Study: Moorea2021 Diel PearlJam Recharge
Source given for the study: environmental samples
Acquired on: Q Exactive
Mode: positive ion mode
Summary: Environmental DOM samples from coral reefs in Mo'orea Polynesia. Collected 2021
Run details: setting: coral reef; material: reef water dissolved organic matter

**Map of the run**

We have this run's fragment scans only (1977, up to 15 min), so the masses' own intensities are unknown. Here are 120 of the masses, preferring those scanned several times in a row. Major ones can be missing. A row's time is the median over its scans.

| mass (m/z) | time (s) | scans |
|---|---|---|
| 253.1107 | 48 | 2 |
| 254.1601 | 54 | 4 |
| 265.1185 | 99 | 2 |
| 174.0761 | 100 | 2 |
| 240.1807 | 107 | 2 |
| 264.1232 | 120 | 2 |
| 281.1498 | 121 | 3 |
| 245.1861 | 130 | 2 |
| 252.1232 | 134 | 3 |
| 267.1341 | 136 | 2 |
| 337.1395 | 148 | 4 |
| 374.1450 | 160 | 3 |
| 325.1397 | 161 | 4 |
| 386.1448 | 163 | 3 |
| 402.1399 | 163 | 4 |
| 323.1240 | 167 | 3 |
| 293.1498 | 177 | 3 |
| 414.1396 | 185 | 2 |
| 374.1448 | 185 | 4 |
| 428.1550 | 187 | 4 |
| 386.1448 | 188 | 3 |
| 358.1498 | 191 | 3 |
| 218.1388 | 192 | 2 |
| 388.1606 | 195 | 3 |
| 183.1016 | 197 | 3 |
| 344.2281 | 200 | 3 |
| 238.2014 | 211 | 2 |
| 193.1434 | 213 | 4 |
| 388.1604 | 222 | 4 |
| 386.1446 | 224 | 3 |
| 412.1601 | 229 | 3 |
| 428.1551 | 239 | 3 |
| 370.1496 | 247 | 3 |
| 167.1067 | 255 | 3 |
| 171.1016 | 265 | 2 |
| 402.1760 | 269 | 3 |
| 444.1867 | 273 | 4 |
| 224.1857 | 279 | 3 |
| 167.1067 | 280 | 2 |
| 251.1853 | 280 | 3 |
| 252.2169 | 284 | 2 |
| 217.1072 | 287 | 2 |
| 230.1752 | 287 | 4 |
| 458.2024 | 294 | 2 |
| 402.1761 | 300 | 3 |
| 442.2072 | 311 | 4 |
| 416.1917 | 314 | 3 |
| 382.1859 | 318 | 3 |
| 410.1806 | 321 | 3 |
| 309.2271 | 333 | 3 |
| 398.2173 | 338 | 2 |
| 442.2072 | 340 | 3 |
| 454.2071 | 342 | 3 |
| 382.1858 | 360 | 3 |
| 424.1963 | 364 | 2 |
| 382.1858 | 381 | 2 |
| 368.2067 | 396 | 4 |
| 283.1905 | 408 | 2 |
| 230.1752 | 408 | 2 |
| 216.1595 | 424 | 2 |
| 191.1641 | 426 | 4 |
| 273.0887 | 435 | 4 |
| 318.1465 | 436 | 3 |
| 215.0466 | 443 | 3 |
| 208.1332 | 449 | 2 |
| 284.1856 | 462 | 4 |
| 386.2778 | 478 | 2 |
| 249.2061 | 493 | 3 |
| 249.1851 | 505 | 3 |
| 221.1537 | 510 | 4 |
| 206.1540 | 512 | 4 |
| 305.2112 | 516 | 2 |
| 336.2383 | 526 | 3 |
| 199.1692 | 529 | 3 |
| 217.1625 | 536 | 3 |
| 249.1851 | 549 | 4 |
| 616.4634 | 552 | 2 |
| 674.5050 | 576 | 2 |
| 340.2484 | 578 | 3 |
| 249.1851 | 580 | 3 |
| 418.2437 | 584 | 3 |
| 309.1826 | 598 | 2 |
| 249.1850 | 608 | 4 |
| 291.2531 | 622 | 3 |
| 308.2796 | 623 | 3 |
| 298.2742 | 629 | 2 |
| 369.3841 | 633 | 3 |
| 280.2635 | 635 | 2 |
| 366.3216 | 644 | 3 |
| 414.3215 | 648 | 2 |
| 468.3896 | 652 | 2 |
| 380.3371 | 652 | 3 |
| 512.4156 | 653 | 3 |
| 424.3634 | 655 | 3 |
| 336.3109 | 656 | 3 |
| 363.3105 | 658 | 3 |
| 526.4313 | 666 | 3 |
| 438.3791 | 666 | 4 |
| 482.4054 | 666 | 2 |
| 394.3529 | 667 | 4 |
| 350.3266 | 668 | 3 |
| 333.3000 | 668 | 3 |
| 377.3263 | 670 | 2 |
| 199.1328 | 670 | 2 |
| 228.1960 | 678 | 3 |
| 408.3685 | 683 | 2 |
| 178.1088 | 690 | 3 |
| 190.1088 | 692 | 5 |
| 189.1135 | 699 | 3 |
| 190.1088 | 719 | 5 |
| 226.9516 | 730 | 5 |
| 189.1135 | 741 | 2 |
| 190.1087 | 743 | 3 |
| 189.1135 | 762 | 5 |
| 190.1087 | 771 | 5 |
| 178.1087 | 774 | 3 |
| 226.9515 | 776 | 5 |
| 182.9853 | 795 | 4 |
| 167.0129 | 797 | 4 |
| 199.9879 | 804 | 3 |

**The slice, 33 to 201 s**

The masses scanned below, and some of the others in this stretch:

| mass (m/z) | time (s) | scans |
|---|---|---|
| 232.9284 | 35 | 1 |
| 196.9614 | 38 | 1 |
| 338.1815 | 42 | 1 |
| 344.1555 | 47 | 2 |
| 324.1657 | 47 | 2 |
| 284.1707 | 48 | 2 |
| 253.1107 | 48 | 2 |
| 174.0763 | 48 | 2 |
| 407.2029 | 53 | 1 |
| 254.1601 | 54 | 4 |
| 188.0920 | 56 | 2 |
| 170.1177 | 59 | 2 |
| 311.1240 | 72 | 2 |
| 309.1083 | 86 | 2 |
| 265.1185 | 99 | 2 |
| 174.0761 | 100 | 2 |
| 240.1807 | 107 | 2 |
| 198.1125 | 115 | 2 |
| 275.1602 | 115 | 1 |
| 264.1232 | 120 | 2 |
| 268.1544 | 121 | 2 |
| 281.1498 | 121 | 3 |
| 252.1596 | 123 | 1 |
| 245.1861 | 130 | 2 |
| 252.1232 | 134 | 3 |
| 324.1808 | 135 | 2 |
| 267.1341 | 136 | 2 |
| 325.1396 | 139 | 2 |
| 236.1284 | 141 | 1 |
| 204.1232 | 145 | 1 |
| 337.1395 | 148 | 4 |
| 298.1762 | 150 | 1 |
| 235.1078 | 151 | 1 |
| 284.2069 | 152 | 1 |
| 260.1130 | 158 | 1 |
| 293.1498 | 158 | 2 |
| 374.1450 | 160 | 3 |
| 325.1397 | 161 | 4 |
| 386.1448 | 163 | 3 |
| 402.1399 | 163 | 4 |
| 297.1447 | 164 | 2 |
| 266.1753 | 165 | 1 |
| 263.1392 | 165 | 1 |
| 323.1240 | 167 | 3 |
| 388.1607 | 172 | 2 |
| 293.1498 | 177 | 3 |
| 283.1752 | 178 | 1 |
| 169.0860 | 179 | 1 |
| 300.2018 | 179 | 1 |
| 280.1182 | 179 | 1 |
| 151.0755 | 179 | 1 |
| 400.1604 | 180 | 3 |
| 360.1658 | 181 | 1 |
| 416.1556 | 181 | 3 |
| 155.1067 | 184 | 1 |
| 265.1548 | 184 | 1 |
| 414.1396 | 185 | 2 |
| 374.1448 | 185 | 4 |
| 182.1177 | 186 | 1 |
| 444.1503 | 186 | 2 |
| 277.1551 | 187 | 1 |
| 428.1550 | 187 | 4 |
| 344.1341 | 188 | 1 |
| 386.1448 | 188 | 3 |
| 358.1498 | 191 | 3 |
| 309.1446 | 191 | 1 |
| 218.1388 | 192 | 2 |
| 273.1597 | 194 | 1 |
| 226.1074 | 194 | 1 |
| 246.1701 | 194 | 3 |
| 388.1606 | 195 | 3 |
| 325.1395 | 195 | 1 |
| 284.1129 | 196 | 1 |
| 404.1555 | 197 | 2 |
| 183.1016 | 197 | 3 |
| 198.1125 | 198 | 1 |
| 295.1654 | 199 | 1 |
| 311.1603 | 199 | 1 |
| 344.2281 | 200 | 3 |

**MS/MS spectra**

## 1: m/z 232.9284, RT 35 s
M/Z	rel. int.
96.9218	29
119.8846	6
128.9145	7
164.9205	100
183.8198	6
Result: Likely inorganic or metal-containing ion. This scan alone may not settle the call.

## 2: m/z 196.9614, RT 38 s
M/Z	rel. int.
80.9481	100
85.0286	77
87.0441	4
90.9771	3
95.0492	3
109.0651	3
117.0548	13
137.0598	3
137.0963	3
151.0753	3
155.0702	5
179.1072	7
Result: Unassigned.

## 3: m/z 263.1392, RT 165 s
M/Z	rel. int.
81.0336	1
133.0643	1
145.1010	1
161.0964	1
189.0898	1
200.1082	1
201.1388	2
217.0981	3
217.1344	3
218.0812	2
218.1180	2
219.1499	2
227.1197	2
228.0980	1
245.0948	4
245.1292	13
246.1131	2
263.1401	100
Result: Ion formula probably C14H19N2O3+.
Fragment ions:
- m/z 81.0336 C5H5O+
- m/z 133.0643 C9H9O+
- m/z 145.1010 C11H13+
- m/z 161.0964 C11H13O+
- m/z 201.1388 C13H17N2+
- m/z 217.0981 C12H13N2O2+
- m/z 217.1344 C13H17N2O+
- m/z 218.0812 C12H12NO3+
- m/z 218.1180 C13H16NO2+
- m/z 219.1499 C13H19N2O+
- m/z 245.1292 C14H17N2O2+
- m/z 246.1131 C14H16NO3+
- m/z 263.1401 precursor

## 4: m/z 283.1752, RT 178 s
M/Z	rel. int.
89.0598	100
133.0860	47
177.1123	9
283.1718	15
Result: Hexaethylene glycol, C12H26O7, [M+H]+, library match (level 2). SMILES OCCOCCOCCOCCOCCOCCO.
Fragment ions:
- m/z 89.0598 C4H9O2+ (*CCOCCO)
- m/z 133.0860 C6H13O3+ (*CCOCCOCCO)
- m/z 177.1123 C8H17O4+ (*CCOCCOCCOCCO)

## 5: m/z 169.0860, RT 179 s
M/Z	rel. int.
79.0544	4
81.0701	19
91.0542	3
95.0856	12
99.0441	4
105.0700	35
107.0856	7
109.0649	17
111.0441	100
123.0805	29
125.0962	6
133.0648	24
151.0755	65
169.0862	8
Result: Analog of Terrein (CC=CC1=CC(=O)C(O)C1O); mass difference +14.0157, +CH2. Likely C9H12O3, observed as [M+H]+. Treat the relationship as a lead only.
Fragment ions:
- m/z 79.0544 C6H7+
- m/z 81.0701 C6H9+
- m/z 91.0542 C7H7+
- m/z 95.0856 C7H11+
- m/z 105.0700 C8H9+
- m/z 107.0856 C8H11+
- m/z 109.0649 C7H9O+
- m/z 111.0441 C6H7O2+
- m/z 123.0805 C8H11O+
- m/z 133.0648 C9H9O+
- m/z 151.0755 C9H11O2+
- m/z 169.0862 precursor

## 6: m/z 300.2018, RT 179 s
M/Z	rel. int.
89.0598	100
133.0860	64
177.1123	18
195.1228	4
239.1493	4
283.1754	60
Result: Appears at about the same time as scan 4, and the two masses fit one molecule, C12H26O7, as [M+H]+ there and [M+NH4]+ here. Hexaethylene glycol, OCCOCCOCCOCCOCCOCCO; C12H26O7, [M+NH4]+. No standard was run.
Fragment ions:
- m/z 89.0598 C4H9O2+ (*CCOCCO)
- m/z 133.0860 C6H13O3+ (*CCOCCOCCO)
- m/z 283.1754 C12H27O7+
Structure candidates for C12H26O7 [M+NH4]+, most likely first:
- Hexaethylene glycol, OCCOCCOCCOCCOCCOCCO (0.95)
- other (0.05)

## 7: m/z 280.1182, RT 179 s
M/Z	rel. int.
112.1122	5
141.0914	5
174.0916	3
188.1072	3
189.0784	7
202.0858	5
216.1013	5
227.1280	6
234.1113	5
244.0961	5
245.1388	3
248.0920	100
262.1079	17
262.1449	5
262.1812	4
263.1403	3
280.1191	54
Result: Ion formula C14H18NO5+; adduct and structure open.
Fragment ions:
- m/z 112.1122 C7H14N+
- m/z 141.0914 C8H13O2+
- m/z 202.0858 C12H12NO2+
- m/z 216.1013 C13H14NO2+
- m/z 244.0961 C14H14NO3+
- m/z 248.0920 C13H14NO4+
- m/z 262.1079 C14H16NO4+
- m/z 280.1191 precursor

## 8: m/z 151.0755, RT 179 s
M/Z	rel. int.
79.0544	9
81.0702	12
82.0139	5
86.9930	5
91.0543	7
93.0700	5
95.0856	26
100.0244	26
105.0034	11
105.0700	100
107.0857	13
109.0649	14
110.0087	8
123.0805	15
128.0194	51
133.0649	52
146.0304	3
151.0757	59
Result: Comes out with scan 5, and together they fit one molecule, C9H12O3, as [M+H]+ there and [M+H-H2O]+ here. So this ion is probably C9H11O2+.
Fragment ions:
- m/z 79.0544 C6H7+
- m/z 81.0702 C6H9+
- m/z 91.0543 C7H7+
- m/z 93.0700 C7H9+
- m/z 95.0856 C7H11+
- m/z 105.0700 C8H9+
- m/z 107.0857 C8H11+
- m/z 109.0649 C7H9O+
- m/z 123.0805 C8H11O+
- m/z 133.0649 C9H9O+
- m/z 151.0757 precursor

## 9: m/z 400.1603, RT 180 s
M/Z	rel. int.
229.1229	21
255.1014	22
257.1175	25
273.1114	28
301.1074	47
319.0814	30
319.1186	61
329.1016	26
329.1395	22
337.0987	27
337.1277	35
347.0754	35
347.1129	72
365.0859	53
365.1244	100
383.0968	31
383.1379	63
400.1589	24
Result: C18H26NO9+; most likely C18H22O9 as [M+NH4]+. No structure assigned.
Fragment ions:
- m/z 229.1229 C15H17O2+
- m/z 255.1014 C16H15O3+
- m/z 257.1175 C16H17O3+
- m/z 273.1114 C16H17O4+
- m/z 301.1074 C17H17O5+
- m/z 319.0814 C16H15O7+
- m/z 319.1186 C17H19O6+
- m/z 329.1016 C18H17O6+
- m/z 337.1277 C17H21O7+
- m/z 347.1129 C18H19O7+
- m/z 365.1244 C18H21O8+
- m/z 400.1589 precursor

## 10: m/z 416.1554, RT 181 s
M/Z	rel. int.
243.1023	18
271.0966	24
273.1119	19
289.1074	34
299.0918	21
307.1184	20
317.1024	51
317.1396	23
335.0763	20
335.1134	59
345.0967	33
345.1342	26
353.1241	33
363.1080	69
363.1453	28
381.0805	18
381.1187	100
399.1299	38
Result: C18H26NO10+; most likely C18H22O10 as [M+NH4]+. No structure assigned.
Fragment ions:
- m/z 243.1023 C15H15O3+
- m/z 271.0966 C16H15O4+
- m/z 273.1119 C16H17O4+
- m/z 289.1074 C16H17O5+
- m/z 299.0918 C17H15O5+
- m/z 307.1184 C16H19O6+
- m/z 317.1024 C17H17O6+
- m/z 335.0763 C16H15O8+
- m/z 335.1134 C17H19O7+
- m/z 345.0967 C18H17O7+
- m/z 353.1241 C17H21O8+
- m/z 363.1080 C18H19O8+
- m/z 381.1187 C18H21O9+
- m/z 399.1299 C18H23O10+

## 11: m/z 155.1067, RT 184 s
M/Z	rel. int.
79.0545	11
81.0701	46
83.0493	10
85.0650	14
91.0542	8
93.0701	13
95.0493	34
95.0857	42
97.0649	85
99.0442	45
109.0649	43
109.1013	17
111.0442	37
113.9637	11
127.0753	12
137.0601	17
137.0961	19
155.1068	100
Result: C9H15O2+; most likely C9H14O2 as [M+H]+. No structure assigned.
Fragment ions:
- m/z 79.0545 C6H7+
- m/z 81.0701 C6H9+
- m/z 83.0493 C5H7O+
- m/z 85.0650 C5H9O+
- m/z 91.0542 C7H7+
- m/z 93.0701 C7H9+
- m/z 95.0493 C6H7O+
- m/z 95.0857 C7H11+
- m/z 97.0649 C6H9O+
- m/z 99.0442 C5H7O2+
- m/z 109.0649 C7H9O+
- m/z 109.1013 C8H13+
- m/z 111.0442 C6H7O2+
- m/z 127.0753 C7H11O2+
- m/z 137.0961 C9H13O+
- m/z 155.1068 precursor

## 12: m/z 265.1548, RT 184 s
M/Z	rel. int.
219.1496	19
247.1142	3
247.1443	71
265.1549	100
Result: C14H21N2O3+; most likely C14H20N2O3 as [M+H]+. No structure assigned.
Fragment ions:
- m/z 219.1496 C13H19N2O+
- m/z 247.1443 C14H19N2O2+
- m/z 265.1549 precursor

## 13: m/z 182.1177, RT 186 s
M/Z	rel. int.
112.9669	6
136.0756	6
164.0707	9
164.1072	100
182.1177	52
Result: C10H16NO2+; most likely C10H15NO2 as [M+H]+. No structure assigned.
Fragment ions:
- m/z 136.0756 C8H10NO+
- m/z 164.1072 C10H14NO+
- m/z 182.1177 precursor

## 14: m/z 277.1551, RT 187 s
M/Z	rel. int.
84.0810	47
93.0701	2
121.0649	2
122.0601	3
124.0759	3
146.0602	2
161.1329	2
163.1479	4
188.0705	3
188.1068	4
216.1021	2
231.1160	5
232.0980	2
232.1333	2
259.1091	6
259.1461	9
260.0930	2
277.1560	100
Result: Ion formula probably C15H21N2O3+.
Fragment ions:
- m/z 84.0810 C5H10N+
- m/z 93.0701 C7H9+
- m/z 121.0649 C8H9O+
- m/z 122.0601 C7H8NO+
- m/z 124.0759 C7H10NO+
- m/z 146.0602 C9H8NO+
- m/z 161.1329 C12H17+
- m/z 163.1479 C12H19+
- m/z 188.0705 C11H10NO2+
- m/z 188.1068 C12H14NO+
- m/z 216.1021 C13H14NO2+
- m/z 232.1333 C14H18NO2+
- m/z 277.1560 precursor

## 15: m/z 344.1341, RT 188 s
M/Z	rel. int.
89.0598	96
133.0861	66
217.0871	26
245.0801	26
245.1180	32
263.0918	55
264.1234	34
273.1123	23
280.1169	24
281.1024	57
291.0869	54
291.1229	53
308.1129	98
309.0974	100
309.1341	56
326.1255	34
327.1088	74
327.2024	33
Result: Ion formula C15H22NO8+; adduct and structure open.
Fragment ions:
- m/z 89.0598 C4H9O2+
- m/z 133.0861 C6H13O3+
- m/z 217.0871 C13H13O3+
- m/z 245.0801 C14H13O4+
- m/z 263.0918 C14H15O5+
- m/z 264.1234 C14H18NO4+
- m/z 281.1024 C14H17O6+
- m/z 291.0869 C15H15O6+
- m/z 308.1129 C15H18NO6+
- m/z 309.0974 C15H17O7+
- m/z 327.1088 C15H19O8+

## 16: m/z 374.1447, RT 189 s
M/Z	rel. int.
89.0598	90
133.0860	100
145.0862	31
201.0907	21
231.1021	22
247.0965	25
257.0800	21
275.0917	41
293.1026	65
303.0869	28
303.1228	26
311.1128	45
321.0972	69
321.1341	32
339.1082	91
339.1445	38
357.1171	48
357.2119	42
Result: C16H24NO9+; most likely C16H20O9 as [M+NH4]+. No structure assigned.
Fragment ions:
- m/z 89.0598 C4H9O2+
- m/z 133.0860 C6H13O3+
- m/z 145.0862 C7H13O3+
- m/z 201.0907 C13H13O2+
- m/z 231.1021 C14H15O3+
- m/z 247.0965 C14H15O4+
- m/z 275.0917 C15H15O5+
- m/z 293.1026 C15H17O6+
- m/z 303.0869 C16H15O6+
- m/z 311.1128 C15H19O7+
- m/z 321.0972 C16H17O7+
- m/z 339.1082 C16H19O8+

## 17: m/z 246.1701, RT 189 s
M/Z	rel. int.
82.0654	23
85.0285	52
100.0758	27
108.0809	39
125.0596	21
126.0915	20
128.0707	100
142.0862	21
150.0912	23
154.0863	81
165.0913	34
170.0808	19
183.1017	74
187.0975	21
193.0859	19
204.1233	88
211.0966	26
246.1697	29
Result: Ion formula C12H24NO4+; adduct and structure open.
Fragment ions:
- m/z 85.0285 C4H5O2+
- m/z 125.0596 C7H9O2+
- m/z 150.0912 C9H12NO+
- m/z 165.0913 C10H13O2+
- m/z 183.1017 C10H15O3+
- m/z 187.0975 C9H15O4+
- m/z 204.1233 C9H18NO4+
- m/z 246.1697 precursor

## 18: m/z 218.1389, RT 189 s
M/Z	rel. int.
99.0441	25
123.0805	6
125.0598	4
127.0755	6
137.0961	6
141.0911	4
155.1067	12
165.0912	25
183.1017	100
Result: Ion formula C10H20NO4+; adduct and structure open.
Fragment ions:
- m/z 99.0441 C5H7O2+
- m/z 123.0805 C8H11O+
- m/z 127.0755 C7H11O2+
- m/z 137.0961 C9H13O+
- m/z 141.0911 C8H13O2+
- m/z 155.1067 C9H15O2+
- m/z 165.0912 C10H13O2+
- m/z 183.1017 C10H15O3+

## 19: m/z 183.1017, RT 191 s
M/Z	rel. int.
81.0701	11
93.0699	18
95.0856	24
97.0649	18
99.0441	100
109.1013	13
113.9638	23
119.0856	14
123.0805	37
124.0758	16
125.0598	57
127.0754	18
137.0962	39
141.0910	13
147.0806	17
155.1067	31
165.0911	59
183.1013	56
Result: Ion formula C10H15O3+; adduct and structure open.
Fragment ions:
- m/z 81.0701 C6H9+
- m/z 93.0699 C7H9+
- m/z 95.0856 C7H11+
- m/z 97.0649 C6H9O+
- m/z 99.0441 C5H7O2+
- m/z 109.1013 C8H13+
- m/z 119.0856 C9H11+
- m/z 123.0805 C8H11O+
- m/z 125.0598 C7H9O2+
- m/z 127.0754 C7H11O2+
- m/z 137.0962 C9H13O+
- m/z 141.0910 C8H13O2+
- m/z 147.0806 C10H11O+
- m/z 155.1067 C9H15O2+
- m/z 165.0911 C10H13O2+
- m/z 183.1013 precursor

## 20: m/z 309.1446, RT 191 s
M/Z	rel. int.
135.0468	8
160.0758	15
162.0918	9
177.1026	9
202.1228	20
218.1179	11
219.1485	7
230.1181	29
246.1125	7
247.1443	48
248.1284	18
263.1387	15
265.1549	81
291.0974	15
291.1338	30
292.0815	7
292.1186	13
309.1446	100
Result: Ion formula C15H21N2O5+; adduct and structure open.
Fragment ions:
- m/z 160.0758 C10H10NO+
- m/z 162.0918 C10H12NO+
- m/z 177.1026 C10H13N2O+
- m/z 202.1228 C13H16NO+
- m/z 218.1179 C13H16NO2+
- m/z 219.1485 C13H19N2O+
- m/z 230.1181 C14H16NO2+
- m/z 246.1125 C14H16NO3+
- m/z 247.1443 C14H19N2O2+
- m/z 248.1284 C14H18NO3+
- m/z 263.1387 C14H19N2O3+
- m/z 265.1549 C14H21N2O3+
- m/z 291.1338 C15H19N2O4+
- m/z 292.1186 C15H18NO5+
- m/z 309.1446 precursor

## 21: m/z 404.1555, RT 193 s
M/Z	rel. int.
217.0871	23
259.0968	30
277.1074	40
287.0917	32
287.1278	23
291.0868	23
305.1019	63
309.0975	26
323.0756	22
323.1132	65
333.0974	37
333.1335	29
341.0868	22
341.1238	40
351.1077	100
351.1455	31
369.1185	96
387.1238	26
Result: C17H26NO10+; most likely C17H22O10 as [M+NH4]+. No structure assigned.
Fragment ions:
- m/z 217.0871 C13H13O3+
- m/z 259.0968 C15H15O4+
- m/z 277.1074 C15H17O5+
- m/z 287.0917 C16H15O5+
- m/z 291.0868 C15H15O6+
- m/z 305.1019 C16H17O6+
- m/z 309.0975 C15H17O7+
- m/z 323.0756 C15H15O8+
- m/z 323.1132 C16H19O7+
- m/z 333.0974 C17H17O7+
- m/z 341.0868 C15H17O9+
- m/z 341.1238 C16H21O8+
- m/z 351.1077 C17H19O8+
- m/z 369.1185 C17H21O9+

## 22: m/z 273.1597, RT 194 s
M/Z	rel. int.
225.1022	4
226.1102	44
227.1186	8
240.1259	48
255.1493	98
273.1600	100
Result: C16H21N2O2+; most likely C16H20N2O2 as [M+H]+. No structure assigned.
Fragment ions:
- m/z 226.1102 C14H14N2O+•
- m/z 227.1186 C14H15N2O+
- m/z 240.1259 C15H16N2O+•
- m/z 255.1493 C16H19N2O+
- m/z 273.1600 precursor

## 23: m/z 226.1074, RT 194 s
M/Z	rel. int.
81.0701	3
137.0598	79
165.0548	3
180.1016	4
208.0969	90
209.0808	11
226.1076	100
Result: Ion formula C11H16NO4+; adduct and structure open.
Fragment ions:
- m/z 137.0598 C8H9O2+
- m/z 180.1016 C10H14NO2+
- m/z 208.0969 C11H14NO3+
- m/z 209.0808 C11H13O4+
- m/z 226.1076 precursor

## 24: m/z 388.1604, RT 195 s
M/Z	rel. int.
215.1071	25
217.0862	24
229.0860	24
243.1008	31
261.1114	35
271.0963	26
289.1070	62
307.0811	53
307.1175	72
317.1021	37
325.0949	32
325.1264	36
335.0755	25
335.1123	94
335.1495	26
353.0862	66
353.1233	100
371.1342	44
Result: C17H26NO9+; most likely C17H22O9 as [M+NH4]+. No structure assigned.
Fragment ions:
- m/z 215.1071 C14H15O2+
- m/z 229.0860 C14H13O3+
- m/z 243.1008 C15H15O3+
- m/z 261.1114 C15H17O4+
- m/z 271.0963 C16H15O4+
- m/z 289.1070 C16H17O5+
- m/z 307.0811 C15H15O7+
- m/z 307.1175 C16H19O6+
- m/z 317.1021 C17H17O6+
- m/z 335.1123 C17H19O7+
- m/z 353.1233 C17H21O8+
- m/z 371.1342 C17H23O9+

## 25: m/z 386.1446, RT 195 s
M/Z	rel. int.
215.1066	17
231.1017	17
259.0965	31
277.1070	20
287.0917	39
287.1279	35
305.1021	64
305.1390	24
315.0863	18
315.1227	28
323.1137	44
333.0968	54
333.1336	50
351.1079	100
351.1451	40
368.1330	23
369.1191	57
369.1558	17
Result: Ion formula C17H24NO9+; adduct and structure open.
Fragment ions:
- m/z 215.1066 C14H15O2+
- m/z 231.1017 C14H15O3+
- m/z 259.0965 C15H15O4+
- m/z 277.1070 C15H17O5+
- m/z 287.0917 C16H15O5+
- m/z 305.1021 C16H17O6+
- m/z 315.0863 C17H15O6+
- m/z 323.1137 C16H19O7+
- m/z 333.0968 C17H17O7+
- m/z 351.1079 C17H19O8+
- m/z 369.1191 C17H21O9+

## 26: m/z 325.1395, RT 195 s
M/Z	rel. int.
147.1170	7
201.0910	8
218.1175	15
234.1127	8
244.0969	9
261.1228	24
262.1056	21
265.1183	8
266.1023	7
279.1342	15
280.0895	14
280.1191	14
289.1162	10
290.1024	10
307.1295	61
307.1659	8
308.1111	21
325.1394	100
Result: Ion formula C15H21N2O6+; adduct and structure open.
Fragment ions:
- m/z 147.1170 C11H15+
- m/z 201.0910 C13H13O2+
- m/z 218.1175 C13H16NO2+
- m/z 234.1127 C13H16NO3+
- m/z 244.0969 C14H14NO3+
- m/z 261.1228 C14H17N2O3+
- m/z 265.1183 C13H17N2O4+
- m/z 266.1023 C13H16NO5+
- m/z 279.1342 C14H19N2O4+
- m/z 280.1191 C14H18NO5+
- m/z 290.1024 C15H16NO5+
- m/z 307.1295 C15H19N2O5+
- m/z 325.1394 precursor

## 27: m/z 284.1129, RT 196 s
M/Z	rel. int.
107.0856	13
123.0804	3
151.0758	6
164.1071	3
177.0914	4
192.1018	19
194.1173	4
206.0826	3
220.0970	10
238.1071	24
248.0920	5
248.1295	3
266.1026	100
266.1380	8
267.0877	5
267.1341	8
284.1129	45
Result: C13H18NO6+; most likely C13H17NO6 as [M+H]+. No structure assigned.
Fragment ions:
- m/z 107.0856 C8H11+
- m/z 151.0758 C9H11O2+
- m/z 192.1018 C11H14NO2+
- m/z 220.0970 C12H14NO3+
- m/z 238.1071 C12H16NO4+
- m/z 248.0920 C13H14NO4+
- m/z 266.1026 C13H16NO5+
- m/z 284.1129 precursor

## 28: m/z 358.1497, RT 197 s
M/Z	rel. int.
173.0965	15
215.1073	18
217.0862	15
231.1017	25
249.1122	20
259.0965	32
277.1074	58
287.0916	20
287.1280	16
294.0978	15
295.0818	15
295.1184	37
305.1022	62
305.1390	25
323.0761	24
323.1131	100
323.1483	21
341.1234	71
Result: Ion formula C16H24NO8+; adduct and structure open.
Fragment ions:
- m/z 173.0965 C12H13O+
- m/z 215.1073 C14H15O2+
- m/z 217.0862 C13H13O3+
- m/z 231.1017 C14H15O3+
- m/z 249.1122 C14H17O4+
- m/z 259.0965 C15H15O4+
- m/z 277.1074 C15H17O5+
- m/z 287.0916 C16H15O5+
- m/z 294.0978 C14H16NO6+
- m/z 295.0818 C14H15O7+
- m/z 295.1184 C15H19O6+
- m/z 305.1022 C16H17O6+
- m/z 323.1131 C16H19O7+
- m/z 341.1234 C16H21O8+

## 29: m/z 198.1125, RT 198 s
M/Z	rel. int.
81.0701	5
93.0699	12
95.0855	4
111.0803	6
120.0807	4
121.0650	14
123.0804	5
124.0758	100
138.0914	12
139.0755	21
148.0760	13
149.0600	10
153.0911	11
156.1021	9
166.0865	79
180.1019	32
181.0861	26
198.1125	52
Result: Ion formula C10H16NO3+; adduct and structure open.
Fragment ions:
- m/z 81.0701 C6H9+
- m/z 93.0699 C7H9+
- m/z 95.0855 C7H11+
- m/z 111.0803 C7H11O+
- m/z 120.0807 C8H10N+
- m/z 121.0650 C8H9O+
- m/z 123.0804 C8H11O+
- m/z 124.0758 C7H10NO+
- m/z 138.0914 C8H12NO+
- m/z 139.0755 C8H11O2+
- m/z 148.0760 C9H10NO+
- m/z 149.0600 C9H9O2+
- m/z 153.0911 C9H13O2+
- m/z 156.1021 C8H14NO2+
- m/z 166.0865 C9H12NO2+
- m/z 180.1019 C10H14NO2+
- m/z 181.0861 C10H13O3+
- m/z 198.1125 precursor

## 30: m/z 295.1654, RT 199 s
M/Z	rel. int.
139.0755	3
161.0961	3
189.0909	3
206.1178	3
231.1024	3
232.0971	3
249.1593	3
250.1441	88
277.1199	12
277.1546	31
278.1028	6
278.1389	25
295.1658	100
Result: Ion formula C15H23N2O4+; adduct and structure open.
Fragment ions:
- m/z 250.1441 C14H20NO3+
- m/z 277.1546 C15H21N2O3+
- m/z 278.1389 C15H20NO4+
- m/z 295.1658 precursor

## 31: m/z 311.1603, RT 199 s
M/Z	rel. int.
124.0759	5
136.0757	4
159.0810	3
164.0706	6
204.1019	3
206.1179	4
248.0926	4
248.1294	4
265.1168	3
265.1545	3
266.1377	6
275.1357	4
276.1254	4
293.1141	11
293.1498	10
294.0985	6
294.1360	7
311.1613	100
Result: Ion formula probably C15H23N2O5+.
Fragment ions:
- m/z 124.0759 C7H10NO+
- m/z 136.0757 C8H10NO+
- m/z 159.0810 C11H11O+
- m/z 164.0706 C9H10NO2+
- m/z 204.1019 C12H14NO2+
- m/z 206.1179 C12H16NO2+
- m/z 248.0926 C13H14NO4+
- m/z 265.1545 C14H21N2O3+
- m/z 293.1498 C15H21N2O4+
- m/z 311.1613 precursor

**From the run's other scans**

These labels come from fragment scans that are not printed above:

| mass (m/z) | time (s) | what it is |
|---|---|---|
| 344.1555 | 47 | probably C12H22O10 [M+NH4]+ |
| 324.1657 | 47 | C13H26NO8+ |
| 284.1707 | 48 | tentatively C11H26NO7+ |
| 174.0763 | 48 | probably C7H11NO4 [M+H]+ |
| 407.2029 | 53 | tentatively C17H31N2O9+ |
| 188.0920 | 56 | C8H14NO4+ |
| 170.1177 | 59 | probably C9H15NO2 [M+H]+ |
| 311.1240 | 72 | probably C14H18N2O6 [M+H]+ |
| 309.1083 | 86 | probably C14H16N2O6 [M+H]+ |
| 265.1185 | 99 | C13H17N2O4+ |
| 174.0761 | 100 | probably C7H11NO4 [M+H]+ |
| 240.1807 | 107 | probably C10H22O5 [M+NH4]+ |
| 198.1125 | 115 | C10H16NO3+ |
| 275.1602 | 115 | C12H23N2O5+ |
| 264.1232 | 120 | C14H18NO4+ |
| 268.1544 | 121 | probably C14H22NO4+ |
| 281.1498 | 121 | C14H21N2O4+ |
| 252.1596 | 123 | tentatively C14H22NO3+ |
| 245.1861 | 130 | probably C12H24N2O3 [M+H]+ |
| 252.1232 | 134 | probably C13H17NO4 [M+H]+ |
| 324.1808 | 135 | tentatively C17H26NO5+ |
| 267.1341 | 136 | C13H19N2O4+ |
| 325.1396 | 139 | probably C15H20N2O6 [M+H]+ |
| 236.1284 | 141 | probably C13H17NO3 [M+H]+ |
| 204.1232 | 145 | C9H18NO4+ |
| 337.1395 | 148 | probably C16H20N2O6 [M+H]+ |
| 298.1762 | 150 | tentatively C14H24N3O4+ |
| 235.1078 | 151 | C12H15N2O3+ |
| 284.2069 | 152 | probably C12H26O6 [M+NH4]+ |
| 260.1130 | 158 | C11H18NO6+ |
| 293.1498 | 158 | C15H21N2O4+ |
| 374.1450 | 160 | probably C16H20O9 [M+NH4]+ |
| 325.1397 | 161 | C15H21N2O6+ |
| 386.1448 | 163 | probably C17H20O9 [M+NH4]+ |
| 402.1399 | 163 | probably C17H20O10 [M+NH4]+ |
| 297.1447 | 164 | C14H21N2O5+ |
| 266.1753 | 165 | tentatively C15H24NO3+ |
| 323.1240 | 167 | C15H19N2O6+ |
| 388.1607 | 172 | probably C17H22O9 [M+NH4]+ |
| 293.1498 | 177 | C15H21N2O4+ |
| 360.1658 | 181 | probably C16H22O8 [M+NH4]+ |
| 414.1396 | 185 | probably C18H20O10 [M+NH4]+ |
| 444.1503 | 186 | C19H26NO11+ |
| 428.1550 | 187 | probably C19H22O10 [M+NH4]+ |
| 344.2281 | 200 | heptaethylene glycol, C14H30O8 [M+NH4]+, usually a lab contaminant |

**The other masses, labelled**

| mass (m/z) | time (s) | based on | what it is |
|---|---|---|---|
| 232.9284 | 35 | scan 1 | probably an inorganic or metal-containing ion |
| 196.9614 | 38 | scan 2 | unassigned |
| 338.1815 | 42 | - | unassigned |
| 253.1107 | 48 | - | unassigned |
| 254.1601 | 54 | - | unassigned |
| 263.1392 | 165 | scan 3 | tentatively C14H19N2O3+ |
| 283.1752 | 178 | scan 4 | putatively Hexaethylene glycol, C12H26O7 [M+H]+, usually a lab contaminant |
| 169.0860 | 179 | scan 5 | probably C9H12O3 [M+H]+ |
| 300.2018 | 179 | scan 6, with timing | probably [M+NH4]+ of the molecule that gives 283.1752 (putatively Hexaethylene glycol), usually a lab contaminant |
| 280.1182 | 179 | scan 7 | C14H18NO5+ |
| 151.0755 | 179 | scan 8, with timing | probably [M+H-H2O]+ of the molecule that gives 169.0860 (C9H12O3) |
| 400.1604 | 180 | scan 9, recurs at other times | probably C18H22O9 [M+NH4]+ (perhaps background, or a peak's tail) |
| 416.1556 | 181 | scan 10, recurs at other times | probably C18H22O10 [M+NH4]+ (perhaps background, or a peak's tail) |
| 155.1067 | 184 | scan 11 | probably C9H14O2 [M+H]+ |
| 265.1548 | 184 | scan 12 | probably C14H20N2O3 [M+H]+ |
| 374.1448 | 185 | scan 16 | probably C16H20O9 [M+NH4]+ |
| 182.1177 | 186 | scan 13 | probably C10H15NO2 [M+H]+ |
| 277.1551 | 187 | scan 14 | tentatively C15H21N2O3+ |
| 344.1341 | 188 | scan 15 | C15H22NO8+ |
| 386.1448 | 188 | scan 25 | C17H24NO9+ |
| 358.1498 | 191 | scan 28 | C16H24NO8+ |
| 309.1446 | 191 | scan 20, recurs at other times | C15H21N2O5+ (perhaps background, or a peak's tail) |
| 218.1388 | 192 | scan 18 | C10H20NO4+ |
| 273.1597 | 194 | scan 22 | probably C16H20N2O2 [M+H]+ |
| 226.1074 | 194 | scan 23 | C11H16NO4+ |
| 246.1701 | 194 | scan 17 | C12H24NO4+ |
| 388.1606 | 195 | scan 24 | probably C17H22O9 [M+NH4]+ |
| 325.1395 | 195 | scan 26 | C15H21N2O6+ |
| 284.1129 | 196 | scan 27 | probably C13H17NO6 [M+H]+ |
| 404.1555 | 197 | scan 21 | probably C17H22O10 [M+NH4]+ |
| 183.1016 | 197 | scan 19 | C10H15O3+ |
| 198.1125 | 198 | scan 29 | C10H16NO3+ |
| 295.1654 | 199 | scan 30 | C15H23N2O4+ |
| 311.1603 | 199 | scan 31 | tentatively C15H23N2O5+ |

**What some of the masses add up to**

- At 178 s, 2 masses probably come from one molecule, putatively Hexaethylene glycol (C12H26O7), usually a lab contaminant: 283.1752 [M+H]+ and 300.2018 [M+NH4]+.
- At 179 s, 2 masses probably come from one molecule, C9H12O3: 169.0860 [M+H]+ and 151.0755 [M+H-H2O]+.